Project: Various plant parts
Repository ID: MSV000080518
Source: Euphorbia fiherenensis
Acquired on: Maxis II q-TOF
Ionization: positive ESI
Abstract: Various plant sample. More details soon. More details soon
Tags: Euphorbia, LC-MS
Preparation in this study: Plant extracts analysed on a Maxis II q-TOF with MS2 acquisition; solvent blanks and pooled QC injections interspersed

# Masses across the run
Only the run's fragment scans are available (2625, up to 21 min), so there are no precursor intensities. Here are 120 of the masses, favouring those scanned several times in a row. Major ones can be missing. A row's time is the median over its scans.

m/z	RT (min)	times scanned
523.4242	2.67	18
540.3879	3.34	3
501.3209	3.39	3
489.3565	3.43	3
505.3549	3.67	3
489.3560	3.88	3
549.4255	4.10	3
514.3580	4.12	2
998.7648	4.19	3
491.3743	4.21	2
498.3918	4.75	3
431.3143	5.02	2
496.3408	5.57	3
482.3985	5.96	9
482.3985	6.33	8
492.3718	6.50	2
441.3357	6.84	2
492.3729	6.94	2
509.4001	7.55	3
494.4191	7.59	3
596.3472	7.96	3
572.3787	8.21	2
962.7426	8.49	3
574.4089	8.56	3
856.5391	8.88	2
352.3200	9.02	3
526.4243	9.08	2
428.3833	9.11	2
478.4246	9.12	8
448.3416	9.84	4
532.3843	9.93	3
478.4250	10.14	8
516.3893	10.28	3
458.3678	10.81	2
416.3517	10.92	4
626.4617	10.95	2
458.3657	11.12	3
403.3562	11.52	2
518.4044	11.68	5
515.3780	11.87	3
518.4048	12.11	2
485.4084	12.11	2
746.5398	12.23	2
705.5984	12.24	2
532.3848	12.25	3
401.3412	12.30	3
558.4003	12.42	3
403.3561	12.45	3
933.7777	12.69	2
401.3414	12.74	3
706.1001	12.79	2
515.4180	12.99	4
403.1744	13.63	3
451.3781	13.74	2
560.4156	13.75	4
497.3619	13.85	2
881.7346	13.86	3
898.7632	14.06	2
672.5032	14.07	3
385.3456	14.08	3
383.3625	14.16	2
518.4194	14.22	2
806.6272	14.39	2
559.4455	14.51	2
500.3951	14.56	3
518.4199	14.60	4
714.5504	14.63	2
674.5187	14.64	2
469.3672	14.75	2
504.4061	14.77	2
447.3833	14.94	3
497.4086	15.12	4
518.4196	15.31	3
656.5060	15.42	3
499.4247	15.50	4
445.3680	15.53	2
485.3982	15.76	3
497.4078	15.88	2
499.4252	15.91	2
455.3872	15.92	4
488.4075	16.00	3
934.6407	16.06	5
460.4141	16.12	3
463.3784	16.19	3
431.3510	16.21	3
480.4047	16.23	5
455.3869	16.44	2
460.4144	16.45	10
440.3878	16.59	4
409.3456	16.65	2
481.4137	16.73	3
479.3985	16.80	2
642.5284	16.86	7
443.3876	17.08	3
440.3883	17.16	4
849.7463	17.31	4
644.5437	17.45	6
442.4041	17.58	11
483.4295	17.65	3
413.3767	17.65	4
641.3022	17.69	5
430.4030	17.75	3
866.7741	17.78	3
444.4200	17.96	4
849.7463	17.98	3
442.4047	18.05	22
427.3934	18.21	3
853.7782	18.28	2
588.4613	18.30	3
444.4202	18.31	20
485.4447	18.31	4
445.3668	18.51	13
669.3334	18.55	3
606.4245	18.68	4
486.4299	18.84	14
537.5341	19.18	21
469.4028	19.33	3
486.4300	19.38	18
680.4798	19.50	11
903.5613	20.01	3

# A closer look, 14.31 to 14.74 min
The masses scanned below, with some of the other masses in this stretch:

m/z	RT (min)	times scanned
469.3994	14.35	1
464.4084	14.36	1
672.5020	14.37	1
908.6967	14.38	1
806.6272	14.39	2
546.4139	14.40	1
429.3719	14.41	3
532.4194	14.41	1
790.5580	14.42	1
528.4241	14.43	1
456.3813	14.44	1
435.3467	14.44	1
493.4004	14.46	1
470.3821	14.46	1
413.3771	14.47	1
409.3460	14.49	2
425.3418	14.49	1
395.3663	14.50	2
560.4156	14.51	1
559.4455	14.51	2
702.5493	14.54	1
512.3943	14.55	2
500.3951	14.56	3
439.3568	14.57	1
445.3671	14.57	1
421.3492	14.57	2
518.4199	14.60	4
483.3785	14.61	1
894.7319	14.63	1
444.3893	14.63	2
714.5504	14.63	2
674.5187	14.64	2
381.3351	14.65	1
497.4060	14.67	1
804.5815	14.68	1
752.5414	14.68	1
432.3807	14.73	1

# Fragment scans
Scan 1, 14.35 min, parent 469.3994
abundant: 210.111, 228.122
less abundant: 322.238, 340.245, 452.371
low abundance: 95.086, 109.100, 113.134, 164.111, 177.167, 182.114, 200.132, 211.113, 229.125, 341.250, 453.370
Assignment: Ion formula probably C27H53N2O4+.
Fragment ions:
  453.370 C26H49N2O4+ loss of CH4
  452.371 C27H50NO4+ loss of NH3
  340.245 C19H34NO4+
  228.122 C11H18NO4+
  210.111 C11H16NO3+
  113.134 C8H17+
  95.086 C7H11+

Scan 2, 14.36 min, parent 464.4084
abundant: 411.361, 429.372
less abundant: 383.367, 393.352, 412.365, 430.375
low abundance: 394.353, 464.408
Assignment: Ion C29H54NO3+, likely [M+NH4]+ of C29H50O3; structure open.
Fragment ions:
  464.408 C29H54NO3+ (precursor)
  429.372 C29H49O2+ loss of H2O + NH3
  411.361 C29H47O+ loss of 2 H2O + NH3
  393.352 C29H45+
  383.367 C28H47+

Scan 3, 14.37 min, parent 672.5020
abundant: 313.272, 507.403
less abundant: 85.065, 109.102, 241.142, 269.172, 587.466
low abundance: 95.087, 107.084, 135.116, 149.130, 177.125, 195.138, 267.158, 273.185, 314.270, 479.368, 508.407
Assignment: Low-mass fragments fit 109.102 C8H13+, 95.087 C7H11+. Tentative formulas, best first: C37H70NO9+ 0.29; C44H66NO4+ 0.11. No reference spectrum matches.

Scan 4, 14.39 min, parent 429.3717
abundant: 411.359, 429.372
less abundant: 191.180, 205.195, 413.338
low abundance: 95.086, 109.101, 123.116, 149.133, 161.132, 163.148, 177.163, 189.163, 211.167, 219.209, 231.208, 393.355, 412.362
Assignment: Composition C29H49O2+; not identified further.
Fragment ions:
  429.372 C29H49O2+ (precursor)
  413.338 C28H45O2+ loss of CH4
  411.359 C29H47O+ loss of H2O
  393.355 C29H45+ loss of 2 H2O
  231.208 C17H27+
  219.209 C16H27+
  211.167 C13H23O2+
  205.195 C15H25+
  109.101 C8H13+
  95.086 C7H11+

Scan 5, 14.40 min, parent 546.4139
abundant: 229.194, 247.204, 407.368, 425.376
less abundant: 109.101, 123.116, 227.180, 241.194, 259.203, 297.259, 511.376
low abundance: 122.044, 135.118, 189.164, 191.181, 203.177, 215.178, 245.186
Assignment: Ion C33H56NO5+, likely [M+NH4]+ of C33H52O5; structure open.
Fragment ions:
  511.376 C33H51O4+ loss of H2O + NH3
  425.376 C30H49O+
  407.368 C30H47+
  297.259 C22H33+
  259.203 C18H27O+
  247.204 C17H27O+
  241.194 C18H25+
  229.194 C17H25+
  227.180 C17H23+
  215.178 C16H23+
  109.101 C8H13+

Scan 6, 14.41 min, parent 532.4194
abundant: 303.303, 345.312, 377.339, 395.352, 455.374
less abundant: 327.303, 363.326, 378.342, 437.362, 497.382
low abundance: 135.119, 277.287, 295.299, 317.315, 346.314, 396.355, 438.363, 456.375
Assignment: Precursor loses H2O + NH3 to 497.382. Formula: undetermined. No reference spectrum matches.

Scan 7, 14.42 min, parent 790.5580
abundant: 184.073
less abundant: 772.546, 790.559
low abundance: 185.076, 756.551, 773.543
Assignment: Ion C42H81NO10P+, likely [M+H]+ of C42H80NO10P; structure open. Likely class: Glycerophospholipids.
Fragment ions:
  790.559 C42H81NO10P+ (precursor)
  772.546 C42H79NO9P+ loss of H2O

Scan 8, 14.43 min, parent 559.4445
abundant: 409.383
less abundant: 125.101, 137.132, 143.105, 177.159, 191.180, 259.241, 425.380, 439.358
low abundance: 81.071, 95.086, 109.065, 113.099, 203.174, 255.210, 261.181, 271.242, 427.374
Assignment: Low-mass fragments fit 95.086 C7H11+, 81.071 C6H9+. Tentative formulas, best first: C34H59N2O4+ 0.15. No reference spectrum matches.

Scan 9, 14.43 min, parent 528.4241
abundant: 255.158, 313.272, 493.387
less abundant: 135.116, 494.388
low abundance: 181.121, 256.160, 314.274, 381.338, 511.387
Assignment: Ion formula probably C30H58NO6+.
Fragment ions:
  493.387 C30H53O5+ loss of H2O + NH3
  313.272 C19H37O3+
  255.158 C14H23O4+
  181.121 C11H17O2+

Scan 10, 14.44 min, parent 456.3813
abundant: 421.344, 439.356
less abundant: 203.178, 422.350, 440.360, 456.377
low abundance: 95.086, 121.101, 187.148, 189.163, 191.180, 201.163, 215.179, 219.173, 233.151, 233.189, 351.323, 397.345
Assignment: Ion C30H50NO2+, likely [M+NH4]+ of C30H46O2; structure open.
Fragment ions:
  439.356 C30H47O2+ loss of NH3
  421.344 C30H45O+ loss of H2O + NH3
  397.345 C28H45O+ loss of C2H5NO
  351.323 C23H43O2+
  233.189 C16H25O+
  233.151 C15H21O2+
  219.173 C15H23O+
  215.179 C16H23+
  201.163 C15H21+
  187.148 C14H19+
  95.086 C7H11+

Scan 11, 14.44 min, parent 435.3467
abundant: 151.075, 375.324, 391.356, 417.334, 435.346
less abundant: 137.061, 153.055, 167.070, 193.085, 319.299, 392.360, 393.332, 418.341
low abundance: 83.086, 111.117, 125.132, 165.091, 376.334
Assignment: Level 4: C27H47O4+.
Fragment ions:
  435.346 C27H47O4+ (precursor)
  417.334 C27H45O3+ loss of H2O
  393.332 C25H45O3+ loss of C2H2O
  391.356 C26H47O2+ loss of CO2
  375.324 C25H43O2+ loss of C2H4O2
  319.299 C22H39O+
  193.085 C11H13O3+
  167.070 C9H11O3+
  165.091 C10H13O2+
  153.055 C8H9O3+
  151.075 C9H11O2+
  137.061 C8H9O2+
  125.132 C9H17+
  111.117 C8H15+
  83.086 C6H11+

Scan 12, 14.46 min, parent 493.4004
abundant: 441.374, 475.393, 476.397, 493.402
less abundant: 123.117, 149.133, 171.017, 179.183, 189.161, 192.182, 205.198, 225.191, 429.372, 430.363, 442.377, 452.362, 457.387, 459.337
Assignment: Precursor loses H2O to 475.393. Formula: undetermined. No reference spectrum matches.

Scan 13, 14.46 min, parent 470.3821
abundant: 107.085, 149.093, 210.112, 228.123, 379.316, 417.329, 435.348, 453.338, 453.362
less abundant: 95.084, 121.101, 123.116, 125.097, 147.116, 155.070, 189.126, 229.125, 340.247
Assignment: Precursor loses H2O + NH3 to 435.348, C3H9NO2 to 379.316. Formula: undetermined. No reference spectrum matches.

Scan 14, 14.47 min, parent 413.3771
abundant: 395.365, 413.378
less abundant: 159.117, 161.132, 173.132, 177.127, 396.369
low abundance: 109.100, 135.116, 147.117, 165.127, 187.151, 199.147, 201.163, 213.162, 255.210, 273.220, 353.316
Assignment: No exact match. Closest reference: 7alpha-Hydroxycholesterol, CC(C)CCCC(C)C1CCC2C3C(O)C=C4CC(O)CCC4(C)C3CCC12C ([M+H-H2O]+ 385.3465), shifted by +28.0313 (+C2H4). Ion formula C29H49O+.
Fragment ions:
  413.378 C29H49O+ (precursor)
  395.365 C29H47+ loss of H2O
  353.316 C26H41+ loss of C3H8O
  273.220 C19H29O+
  255.210 C19H27+
  213.162 C16H21+
  201.163 C15H21+
  199.147 C15H19+
  177.127 C12H17O+
  173.132 C13H17+
  165.127 C11H17O+
  159.117 C12H15+
  147.117 C11H15+
  109.100 C8H13+

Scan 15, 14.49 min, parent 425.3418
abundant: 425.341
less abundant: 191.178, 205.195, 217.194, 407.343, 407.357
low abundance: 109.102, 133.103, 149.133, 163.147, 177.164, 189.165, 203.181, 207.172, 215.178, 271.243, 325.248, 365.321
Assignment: Composition C29H45O2+; not identified further.
Fragment ions:
  425.341 C29H45O2+ (precursor)
  365.321 C27H41+ loss of C2H4O2
  271.243 C20H31+
  217.194 C16H25+
  215.178 C16H23+
  207.172 C14H23O+
  205.195 C15H25+
  109.102 C8H13+

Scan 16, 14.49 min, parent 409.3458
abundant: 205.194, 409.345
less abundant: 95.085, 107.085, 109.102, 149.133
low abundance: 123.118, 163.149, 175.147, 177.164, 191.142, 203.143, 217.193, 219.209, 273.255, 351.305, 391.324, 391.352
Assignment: Ion C29H45O+, likely [M+H]+ of C29H44O; structure open.
Fragment ions:
  409.345 C29H45O+ (precursor)
  351.305 C26H39+ loss of C3H6O
  273.255 C20H33+
  219.209 C16H27+
  217.193 C16H25+
  205.194 C15H25+
  203.143 C14H19O+
  191.142 C13H19O+
  175.147 C13H19+
  109.102 C8H13+
  107.085 C8H11+
  95.085 C7H11+

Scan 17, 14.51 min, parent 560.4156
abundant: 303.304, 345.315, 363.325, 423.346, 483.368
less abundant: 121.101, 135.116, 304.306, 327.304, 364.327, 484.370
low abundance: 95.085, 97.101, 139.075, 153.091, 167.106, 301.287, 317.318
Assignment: Low-mass fragments fit 97.101 C7H13+. Formula: undetermined. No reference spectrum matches.

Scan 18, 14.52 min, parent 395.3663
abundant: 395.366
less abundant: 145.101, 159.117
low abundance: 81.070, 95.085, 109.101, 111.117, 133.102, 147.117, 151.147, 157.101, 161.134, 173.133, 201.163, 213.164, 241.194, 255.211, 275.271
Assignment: Ion formula probably C29H47+. Likely class: Steroids and steroid derivatives.
Fragment ions:
  395.366 C29H47+ (precursor)
  275.271 C20H35+
  255.211 C19H27+
  241.194 C18H25+
  213.164 C16H21+
  201.163 C15H21+
  173.133 C13H17+
  159.117 C12H15+
  157.101 C12H13+
  151.147 C11H19+
  147.117 C11H15+
  145.101 C11H13+
  133.102 C10H13+
  111.117 C8H15+
  109.101 C8H13+
  95.085 C7H11+
  81.070 C6H9+
Chance of each structure:
  Ikshusterol, CCC(CCC(C)C1CCC2C3C(O)C=C4CC(O)CCC4(C)C3CCC12C)C(C)C as [M+H-2H2O]+ (0.19)
  Stigmast-4-ene-3,6-diol, CCC(CCC(C)C1CCC2C3CC(O)C4=CC(O)CCC4(C)C3CCC12C)C(C)C as [M+H-2H2O]+ (0.04)
  CCC(CCC(C)C1CCC2C3C=CC4=CC=CCC4(C)C3CCC12C)C(C)C as [M+H]+ (0.04)
  none of these (0.73)

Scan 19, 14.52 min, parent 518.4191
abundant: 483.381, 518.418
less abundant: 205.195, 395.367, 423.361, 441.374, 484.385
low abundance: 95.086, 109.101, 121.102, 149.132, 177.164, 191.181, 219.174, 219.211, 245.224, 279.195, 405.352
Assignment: Composition C32H56NO4+; not identified further. Likely class: Prenol lipids.
Fragment ions:
  518.418 C32H56NO4+ (precursor)
  483.381 C32H51O3+ loss of H2O + NH3
  441.374 C30H49O2+ loss of C2H7NO2
  423.361 C30H47O+
  405.352 C30H45+
  395.367 C29H47+
  279.195 C17H27O3+
  245.224 C18H29+
  219.211 C16H27+
  219.174 C15H23O+
  205.195 C15H25+
  109.101 C8H13+
  95.086 C7H11+

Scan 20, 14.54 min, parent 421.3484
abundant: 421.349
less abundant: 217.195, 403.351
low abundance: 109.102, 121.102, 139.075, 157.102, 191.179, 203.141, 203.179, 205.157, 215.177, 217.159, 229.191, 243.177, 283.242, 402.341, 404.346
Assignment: Ion formula probably C30H45O+. This scan alone may not settle the call.
Fragment ions:
  421.349 C30H45O+ (precursor)
  283.242 C21H31+
  217.195 C16H25+
  217.159 C15H21O+
  215.177 C16H23+
  205.157 C14H21O+
  203.141 C14H19O+
  157.102 C12H13+
  109.102 C8H13+

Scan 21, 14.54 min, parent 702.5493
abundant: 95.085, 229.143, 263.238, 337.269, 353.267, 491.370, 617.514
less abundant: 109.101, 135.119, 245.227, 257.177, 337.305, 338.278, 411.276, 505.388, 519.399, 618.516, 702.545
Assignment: Ion formula probably C39H76NO9+.
Fragment ions:
  702.545 C39H76NO9+ (precursor)
  353.267 C21H37O4+
  337.269 C21H37O3+
  263.238 C18H31O+
  245.227 C18H29+
  229.143 C12H21O4+
  109.101 C8H13+
  95.085 C7H11+

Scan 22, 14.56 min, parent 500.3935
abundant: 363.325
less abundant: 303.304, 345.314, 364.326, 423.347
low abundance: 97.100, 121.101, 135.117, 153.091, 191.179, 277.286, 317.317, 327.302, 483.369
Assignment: Ion C28H54NO6+, likely [M+NH4]+ of C28H50O6; structure open.
Fragment ions:
  483.369 C28H51O6+ loss of NH3
  423.347 C26H47O4+ loss of C2H7NO2
  363.325 C24H43O2+
  317.317 C23H41+
  303.304 C22H39+

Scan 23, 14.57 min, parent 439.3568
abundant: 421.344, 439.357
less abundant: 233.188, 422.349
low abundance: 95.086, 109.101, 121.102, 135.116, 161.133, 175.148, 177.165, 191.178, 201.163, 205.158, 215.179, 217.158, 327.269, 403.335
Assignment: Ion C30H47O2+, likely [M+H]+ of C30H46O2; structure open.
Fragment ions:
  439.357 C30H47O2+ (precursor)
  421.344 C30H45O+ loss of H2O
  403.335 C30H43+ loss of 2 H2O
  327.269 C23H35O+
  233.188 C16H25O+
  217.158 C15H21O+
  215.179 C16H23+
  205.158 C14H21O+
  201.163 C15H21+
  175.148 C13H19+
  109.101 C8H13+
  95.086 C7H11+

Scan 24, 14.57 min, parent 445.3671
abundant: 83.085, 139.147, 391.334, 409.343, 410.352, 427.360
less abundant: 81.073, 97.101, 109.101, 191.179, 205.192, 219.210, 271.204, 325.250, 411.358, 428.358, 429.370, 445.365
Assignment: Ion C29H49O3+, likely [M+H]+ of C29H48O3; structure open. Likely class: Steroids and steroid derivatives.
Fragment ions:
  445.365 C29H49O3+ (precursor)
  427.360 C29H47O2+ loss of H2O
  409.343 C29H45O+ loss of 2 H2O
  391.334 C29H43+ loss of 3 H2O
  271.204 C19H27O+
  219.210 C16H27+
  139.147 C10H19+
  109.101 C8H13+
  97.101 C7H13+
  83.085 C6H11+

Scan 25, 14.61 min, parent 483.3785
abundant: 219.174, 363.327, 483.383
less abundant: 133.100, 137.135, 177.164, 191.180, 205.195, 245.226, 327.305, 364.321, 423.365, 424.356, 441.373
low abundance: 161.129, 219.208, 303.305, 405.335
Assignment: Ion formula probably C32H51O3+. This scan alone may not settle the call.
Fragment ions:
  483.383 C32H51O3+ (precursor)
  441.373 C30H49O2+ loss of C2H2O
  423.365 C30H47O+ loss of C2H4O2
  405.335 C26H45O3+ loss of C6H6
  363.327 C24H43O2+
  327.305 C24H39+
  303.305 C22H39+
  245.226 C18H29+
  219.174 C15H23O+
  205.195 C15H25+
  133.100 C10H13+

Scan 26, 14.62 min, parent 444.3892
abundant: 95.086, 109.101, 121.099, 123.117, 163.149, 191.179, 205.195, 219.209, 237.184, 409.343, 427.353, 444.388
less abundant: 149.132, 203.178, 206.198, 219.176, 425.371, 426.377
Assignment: Precursor loses H2O to 426.377. Low-mass fragments fit 95.086 C7H11+. Formula: undetermined. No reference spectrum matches.

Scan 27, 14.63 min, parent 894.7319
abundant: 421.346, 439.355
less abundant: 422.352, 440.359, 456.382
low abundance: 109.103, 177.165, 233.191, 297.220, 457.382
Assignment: Ion formula probably C60H96NO4+. This ion alone may not settle the call.
Fragment ions:
  456.382 C30H50NO2+
  439.355 C30H47O2+
  421.346 C30H45O+
  297.220 C21H29O+
  233.191 C16H25O+

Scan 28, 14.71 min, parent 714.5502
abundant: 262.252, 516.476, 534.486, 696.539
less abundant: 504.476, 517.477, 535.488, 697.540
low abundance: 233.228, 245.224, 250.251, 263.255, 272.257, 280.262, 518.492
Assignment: Ion C40H76NO9+, likely [M+H]+ of C40H75NO9; structure open. Likely class: Sphingolipids.
Fragment ions:
  696.539 C40H74NO8+ loss of H2O
  534.486 C34H64NO3+
  518.492 C34H64NO2+
  516.476 C34H62NO2+
  504.476 C33H62NO2+
  280.262 C18H34NO+
  272.257 C16H34NO2+
  262.252 C18H32N+
  250.251 C17H32N+
  245.224 C18H29+
  233.228 C17H29+

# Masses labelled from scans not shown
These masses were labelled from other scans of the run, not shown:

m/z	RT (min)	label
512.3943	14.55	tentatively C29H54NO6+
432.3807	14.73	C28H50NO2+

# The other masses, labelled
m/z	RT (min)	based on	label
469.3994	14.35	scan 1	tentatively C27H53N2O4+
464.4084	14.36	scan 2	probably C29H50O3 [M+NH4]+
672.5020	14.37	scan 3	unknown
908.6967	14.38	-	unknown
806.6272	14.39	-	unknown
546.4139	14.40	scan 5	probably C33H52O5 [M+NH4]+
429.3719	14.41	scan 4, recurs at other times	C29H49O2+ (perhaps background, or a peak's tail)
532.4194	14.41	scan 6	unknown
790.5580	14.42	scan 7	probably C42H80NO10P [M+H]+
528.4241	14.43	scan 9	tentatively C30H58NO6+
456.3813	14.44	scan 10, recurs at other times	probably C30H46O2 [M+NH4]+ (perhaps background, or a peak's tail)
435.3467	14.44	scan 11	C27H47O4+
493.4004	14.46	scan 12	unknown
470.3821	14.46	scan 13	unknown
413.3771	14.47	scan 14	C29H49O+
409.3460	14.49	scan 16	probably C29H44O [M+H]+
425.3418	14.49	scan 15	C29H45O2+
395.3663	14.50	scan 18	tentatively C29H47+
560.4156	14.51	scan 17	unknown
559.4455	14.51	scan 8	unknown
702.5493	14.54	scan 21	tentatively C39H76NO9+
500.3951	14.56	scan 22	probably C28H50O6 [M+NH4]+
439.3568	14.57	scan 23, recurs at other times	probably C30H46O2 [M+H]+ (perhaps background, or a peak's tail)
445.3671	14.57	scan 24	probably C29H48O3 [M+H]+
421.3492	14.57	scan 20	tentatively C30H45O+
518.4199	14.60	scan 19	C32H56NO4+
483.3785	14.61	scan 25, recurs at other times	tentatively C32H51O3+ (perhaps background, or a peak's tail)
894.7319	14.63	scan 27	tentatively C60H96NO4+
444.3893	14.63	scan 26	unknown
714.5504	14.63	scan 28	probably C40H75NO9 [M+H]+
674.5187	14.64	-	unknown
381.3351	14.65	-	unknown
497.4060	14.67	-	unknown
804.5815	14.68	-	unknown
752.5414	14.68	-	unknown